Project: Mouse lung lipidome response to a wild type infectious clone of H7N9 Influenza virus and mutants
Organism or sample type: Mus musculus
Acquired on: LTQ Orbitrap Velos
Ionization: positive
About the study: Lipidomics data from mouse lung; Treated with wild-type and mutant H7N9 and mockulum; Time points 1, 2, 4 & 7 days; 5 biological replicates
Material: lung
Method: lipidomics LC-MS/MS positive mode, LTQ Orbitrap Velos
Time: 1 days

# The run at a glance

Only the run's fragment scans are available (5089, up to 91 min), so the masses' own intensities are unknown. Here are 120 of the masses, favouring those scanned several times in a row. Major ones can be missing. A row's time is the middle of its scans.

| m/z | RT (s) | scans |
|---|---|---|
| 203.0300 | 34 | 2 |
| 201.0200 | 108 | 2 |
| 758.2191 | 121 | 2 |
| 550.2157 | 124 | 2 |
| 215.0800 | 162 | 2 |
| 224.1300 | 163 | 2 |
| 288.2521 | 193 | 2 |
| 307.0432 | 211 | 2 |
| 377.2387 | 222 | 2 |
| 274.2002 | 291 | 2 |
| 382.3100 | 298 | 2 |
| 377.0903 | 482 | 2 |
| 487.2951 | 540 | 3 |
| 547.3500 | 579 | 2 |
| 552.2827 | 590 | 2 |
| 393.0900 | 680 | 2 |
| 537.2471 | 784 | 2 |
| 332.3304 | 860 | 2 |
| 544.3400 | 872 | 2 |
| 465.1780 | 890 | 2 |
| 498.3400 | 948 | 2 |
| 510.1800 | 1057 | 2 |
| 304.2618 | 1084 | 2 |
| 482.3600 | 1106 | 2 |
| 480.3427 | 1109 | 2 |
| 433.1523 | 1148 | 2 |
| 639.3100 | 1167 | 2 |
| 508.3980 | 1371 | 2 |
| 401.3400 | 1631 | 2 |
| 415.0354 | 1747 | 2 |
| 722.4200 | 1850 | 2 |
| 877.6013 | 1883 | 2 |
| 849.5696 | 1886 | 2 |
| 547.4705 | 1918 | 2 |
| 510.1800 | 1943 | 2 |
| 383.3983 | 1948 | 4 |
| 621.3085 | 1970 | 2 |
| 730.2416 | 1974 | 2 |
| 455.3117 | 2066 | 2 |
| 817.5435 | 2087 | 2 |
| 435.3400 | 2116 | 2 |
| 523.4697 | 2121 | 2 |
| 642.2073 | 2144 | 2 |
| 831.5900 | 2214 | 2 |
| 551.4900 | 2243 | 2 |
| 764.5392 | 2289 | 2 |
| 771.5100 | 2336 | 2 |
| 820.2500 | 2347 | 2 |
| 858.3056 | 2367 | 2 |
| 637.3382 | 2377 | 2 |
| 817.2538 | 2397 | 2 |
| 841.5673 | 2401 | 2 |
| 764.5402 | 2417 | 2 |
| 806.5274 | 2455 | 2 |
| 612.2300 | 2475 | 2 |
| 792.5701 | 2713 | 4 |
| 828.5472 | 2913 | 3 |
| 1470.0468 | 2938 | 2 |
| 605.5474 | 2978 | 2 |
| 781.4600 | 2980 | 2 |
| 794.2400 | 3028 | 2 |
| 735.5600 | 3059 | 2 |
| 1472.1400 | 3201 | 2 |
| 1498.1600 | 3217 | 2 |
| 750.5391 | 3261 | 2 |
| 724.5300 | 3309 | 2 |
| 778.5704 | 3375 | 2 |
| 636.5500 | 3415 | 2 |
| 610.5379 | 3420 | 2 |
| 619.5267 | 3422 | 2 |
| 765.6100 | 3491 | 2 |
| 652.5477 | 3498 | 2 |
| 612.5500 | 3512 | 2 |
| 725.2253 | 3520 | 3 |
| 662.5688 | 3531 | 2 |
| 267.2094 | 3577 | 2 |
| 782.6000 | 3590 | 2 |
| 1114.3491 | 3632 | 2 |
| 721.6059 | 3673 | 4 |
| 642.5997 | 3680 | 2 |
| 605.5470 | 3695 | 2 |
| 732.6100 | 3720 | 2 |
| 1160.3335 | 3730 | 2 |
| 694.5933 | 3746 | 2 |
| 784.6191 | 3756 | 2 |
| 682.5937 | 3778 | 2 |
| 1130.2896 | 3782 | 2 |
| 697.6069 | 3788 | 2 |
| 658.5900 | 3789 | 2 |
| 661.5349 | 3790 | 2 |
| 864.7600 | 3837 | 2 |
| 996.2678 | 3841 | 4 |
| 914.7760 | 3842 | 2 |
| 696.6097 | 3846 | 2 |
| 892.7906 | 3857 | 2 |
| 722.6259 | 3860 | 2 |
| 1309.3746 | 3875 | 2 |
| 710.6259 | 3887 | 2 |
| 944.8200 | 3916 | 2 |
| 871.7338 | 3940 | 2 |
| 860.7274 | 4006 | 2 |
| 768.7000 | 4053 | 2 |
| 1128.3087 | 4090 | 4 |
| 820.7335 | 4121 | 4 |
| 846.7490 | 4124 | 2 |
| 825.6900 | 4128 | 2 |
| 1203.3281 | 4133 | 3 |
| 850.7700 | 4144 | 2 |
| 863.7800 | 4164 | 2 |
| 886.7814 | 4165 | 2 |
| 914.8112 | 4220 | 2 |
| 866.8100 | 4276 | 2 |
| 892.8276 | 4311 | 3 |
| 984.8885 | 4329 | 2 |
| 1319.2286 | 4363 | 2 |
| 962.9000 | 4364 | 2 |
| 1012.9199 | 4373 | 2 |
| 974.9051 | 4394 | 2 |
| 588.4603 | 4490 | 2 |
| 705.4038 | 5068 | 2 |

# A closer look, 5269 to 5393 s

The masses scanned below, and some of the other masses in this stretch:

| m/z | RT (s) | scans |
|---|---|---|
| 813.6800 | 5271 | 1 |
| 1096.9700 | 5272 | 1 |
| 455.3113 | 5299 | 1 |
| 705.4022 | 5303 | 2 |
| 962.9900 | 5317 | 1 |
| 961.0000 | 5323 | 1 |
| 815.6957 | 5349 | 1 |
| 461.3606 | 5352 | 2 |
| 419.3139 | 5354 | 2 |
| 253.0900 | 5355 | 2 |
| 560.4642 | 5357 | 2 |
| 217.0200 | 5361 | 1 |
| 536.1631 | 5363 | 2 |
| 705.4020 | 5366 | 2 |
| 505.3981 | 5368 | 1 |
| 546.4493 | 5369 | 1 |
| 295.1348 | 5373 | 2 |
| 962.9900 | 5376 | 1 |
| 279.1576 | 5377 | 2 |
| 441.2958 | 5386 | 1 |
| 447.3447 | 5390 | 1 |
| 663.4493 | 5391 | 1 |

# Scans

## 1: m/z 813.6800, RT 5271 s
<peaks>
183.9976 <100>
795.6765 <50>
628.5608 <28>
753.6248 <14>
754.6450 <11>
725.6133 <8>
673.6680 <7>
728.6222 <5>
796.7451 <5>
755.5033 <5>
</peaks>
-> Ion formula probably C47H94N2O6P+. A better scan would help confirm this.

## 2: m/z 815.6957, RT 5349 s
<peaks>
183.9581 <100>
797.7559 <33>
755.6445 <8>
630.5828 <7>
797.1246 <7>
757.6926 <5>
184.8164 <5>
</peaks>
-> Ion formula probably C47H96N2O6P+. A better scan would help confirm this. Much of the strong signal is not assigned to this ion.

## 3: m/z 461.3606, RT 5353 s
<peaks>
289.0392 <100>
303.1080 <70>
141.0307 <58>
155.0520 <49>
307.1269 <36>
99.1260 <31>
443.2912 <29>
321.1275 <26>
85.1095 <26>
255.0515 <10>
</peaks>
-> Composition C29H49O4+; not identified further. A better scan would help confirm this. Much of the strong signal is not assigned to this ion.

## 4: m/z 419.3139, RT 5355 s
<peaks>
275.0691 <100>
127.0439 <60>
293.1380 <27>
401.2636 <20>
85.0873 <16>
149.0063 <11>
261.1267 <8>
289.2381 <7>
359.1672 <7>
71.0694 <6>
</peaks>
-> Ion formula probably C26H43O4+. A better scan would help confirm this. Much of the strong signal is not assigned to this ion.

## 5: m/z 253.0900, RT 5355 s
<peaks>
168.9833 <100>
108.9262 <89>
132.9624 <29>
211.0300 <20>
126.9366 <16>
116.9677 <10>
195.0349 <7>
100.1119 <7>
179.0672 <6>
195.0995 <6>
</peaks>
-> No formula scored well. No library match.

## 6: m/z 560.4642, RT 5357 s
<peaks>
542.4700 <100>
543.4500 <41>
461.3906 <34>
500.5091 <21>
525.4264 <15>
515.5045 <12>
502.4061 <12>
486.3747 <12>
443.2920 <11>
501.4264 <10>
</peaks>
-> Ion formula probably C35H62NO4+. A better scan would help confirm this.

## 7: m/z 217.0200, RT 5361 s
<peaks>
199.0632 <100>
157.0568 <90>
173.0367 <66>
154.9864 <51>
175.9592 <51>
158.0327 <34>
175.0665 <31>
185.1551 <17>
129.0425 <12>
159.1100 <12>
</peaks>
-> No formula scored well. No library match.

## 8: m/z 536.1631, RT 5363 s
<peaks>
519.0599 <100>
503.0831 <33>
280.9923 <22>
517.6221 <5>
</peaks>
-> Likely siloxane background ion. A better scan would help confirm this. Confidence 0.93.

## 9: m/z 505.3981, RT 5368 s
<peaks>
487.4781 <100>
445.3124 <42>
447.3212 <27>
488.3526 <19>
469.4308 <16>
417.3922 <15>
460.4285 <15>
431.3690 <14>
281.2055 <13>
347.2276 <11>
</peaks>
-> Ion formula probably C30H53N2O4+. A better scan would help confirm this. Much of the strong signal is not assigned to this ion.

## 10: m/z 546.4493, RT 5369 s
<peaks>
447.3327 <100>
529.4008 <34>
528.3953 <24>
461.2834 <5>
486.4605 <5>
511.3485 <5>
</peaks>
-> Ion formula probably C34H60NO4+. A better scan would help confirm this. Confidence 0.78.
Peak formulas, by exact mass:
  447.3327: C27H45NO4+•

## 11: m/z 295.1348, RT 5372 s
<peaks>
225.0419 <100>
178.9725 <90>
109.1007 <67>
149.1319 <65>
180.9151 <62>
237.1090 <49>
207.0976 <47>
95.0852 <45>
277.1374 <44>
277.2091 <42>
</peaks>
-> Likely siloxane background ion. A better scan would help confirm this. Confidence 0.93.

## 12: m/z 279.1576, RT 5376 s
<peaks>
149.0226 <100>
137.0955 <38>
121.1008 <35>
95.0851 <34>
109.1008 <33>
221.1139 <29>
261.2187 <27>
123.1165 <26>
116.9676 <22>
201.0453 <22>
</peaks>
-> C16H23O4+; most likely C16H22O4 as [M+H]+. No structure assigned. Confidence 0.71. Class: Benzene and substituted derivatives.
Possible structures for C16H22O4 [M+H]+ (probability):
  Dibutyl phthalate, CCCCOC(=O)c1ccccc1C(=O)OCCCC (0.09)
  Diisobutyl phthalate, CC(C)COC(=O)c1ccccc1C(=O)OCC(C)C (0.03)
  something else (0.88)
Peak formulas, by exact mass:
  95.0851: C7H11+ (loss of C9H12O4)
  109.1008: C8H13+ (loss of C8H10O4)
  121.1008: C9H13+ (loss of C7H10O4)
  123.1165: C9H15+ (loss of C7H8O4)
  137.0955: C9H13O+ (loss of C7H10O3)
  149.0226: C8H5O3+ (loss of C8H18O)

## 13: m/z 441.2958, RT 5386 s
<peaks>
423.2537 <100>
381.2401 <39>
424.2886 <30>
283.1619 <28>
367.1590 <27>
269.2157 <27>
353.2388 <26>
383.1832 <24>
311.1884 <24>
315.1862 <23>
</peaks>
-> Ion formula probably C26H42NaO4+. A better scan would help confirm this. Much of the strong signal is not assigned to this ion.

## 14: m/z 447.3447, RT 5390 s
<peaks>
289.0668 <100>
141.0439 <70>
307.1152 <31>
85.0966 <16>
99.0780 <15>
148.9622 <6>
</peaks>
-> Ion formula probably C28H47O4+. A better scan would help confirm this. Much of the strong signal is not assigned to this ion.

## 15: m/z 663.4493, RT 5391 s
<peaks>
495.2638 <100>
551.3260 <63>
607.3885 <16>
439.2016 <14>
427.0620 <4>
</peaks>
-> [M+H]+ of C42H63O4P, probably Tris(2,4-di-tert-butylphenyl)phosphate, CC(C)(C)c1ccc(OP(=O)(Oc2ccc(C(C)(C)C)cc2C(C)(C)C)Oc2ccc(C(C)(C)C)cc2C(C)(C)C)c(C(C)(C)C)c1. Confidence 0.80. Class: Organic phosphoric acids and derivatives.
Possible structures for C42H63O4P [M+H]+ (probability):
  Tris(2,4-di-tert-butylphenyl)phosphate, CC(C)(C)c1ccc(OP(=O)(Oc2ccc(C(C)(C)C)cc2C(C)(C)C)Oc2ccc(C(C)(C)C)cc2C(C)(C)C)c(C(C)(C)C)c1 (0.80)
  tris(3,5-ditert-butylphenyl) phosphate, CC(C)(C)c1cc(OP(=O)(Oc2cc(C(C)(C)C)cc(C(C)(C)C)c2)Oc2cc(C(C)(C)C)cc(C(C)(C)C)c2)cc(C(C)(C)C)c1 (0.04)
  something else (0.16)
Peak formulas, by exact mass:
  439.2016: C26H32O4P+
  495.2638: C30H40O4P+ (loss of C12H24)
  551.3260: C34H48O4P+ (loss of C8H16)
  607.3885: C38H56O4P+ (loss of C4H8)

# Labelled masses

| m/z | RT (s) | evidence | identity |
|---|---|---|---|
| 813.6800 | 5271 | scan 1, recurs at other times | tentatively C47H94N2O6P+ (perhaps background, or a peak's tail) |
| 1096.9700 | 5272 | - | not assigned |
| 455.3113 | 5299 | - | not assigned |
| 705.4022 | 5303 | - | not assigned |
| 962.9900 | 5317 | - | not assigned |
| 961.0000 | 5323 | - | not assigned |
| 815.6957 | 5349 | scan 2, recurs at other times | tentatively C47H96N2O6P+ (the spectrum may be mixed) (perhaps background, or a peak's tail) |
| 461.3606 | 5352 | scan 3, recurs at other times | probably C29H49O4+ (the spectrum may be mixed) (perhaps background, or a peak's tail) |
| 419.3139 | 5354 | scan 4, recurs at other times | tentatively C26H43O4+ (the spectrum may be mixed) (perhaps background, or a peak's tail) |
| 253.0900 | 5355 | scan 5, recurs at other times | not assigned (perhaps background, or a peak's tail) |
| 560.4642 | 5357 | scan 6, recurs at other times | tentatively C35H62NO4+ (perhaps background, or a peak's tail) |
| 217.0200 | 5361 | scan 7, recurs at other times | not assigned (perhaps background, or a peak's tail) |
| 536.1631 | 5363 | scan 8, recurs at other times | probably a siloxane background ion (perhaps background, or a peak's tail) |
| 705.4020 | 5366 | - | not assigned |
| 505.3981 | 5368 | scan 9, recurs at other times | tentatively C30H53N2O4+ (the spectrum may be mixed) (perhaps background, or a peak's tail) |
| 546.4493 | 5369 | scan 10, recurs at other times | tentatively C34H60NO4+ (perhaps background, or a peak's tail) |
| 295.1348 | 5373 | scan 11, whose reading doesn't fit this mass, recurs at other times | not assigned (perhaps background, or a peak's tail) |
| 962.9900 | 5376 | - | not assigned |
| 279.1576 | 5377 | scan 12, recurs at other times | probably C16H22O4 [M+H]+ (perhaps background, or a peak's tail) |
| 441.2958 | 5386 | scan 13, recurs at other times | tentatively C26H42NaO4+ (the spectrum may be mixed) (perhaps background, or a peak's tail) |
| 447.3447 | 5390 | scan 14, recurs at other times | tentatively C28H47O4+ (the spectrum may be mixed) (perhaps background, or a peak's tail) |
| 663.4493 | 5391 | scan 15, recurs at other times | likely Tris(2,4-di-tert-butylphenyl)phosphate, C42H63O4P [M+H]+, usually a lab contaminant (perhaps background, or a peak's tail) |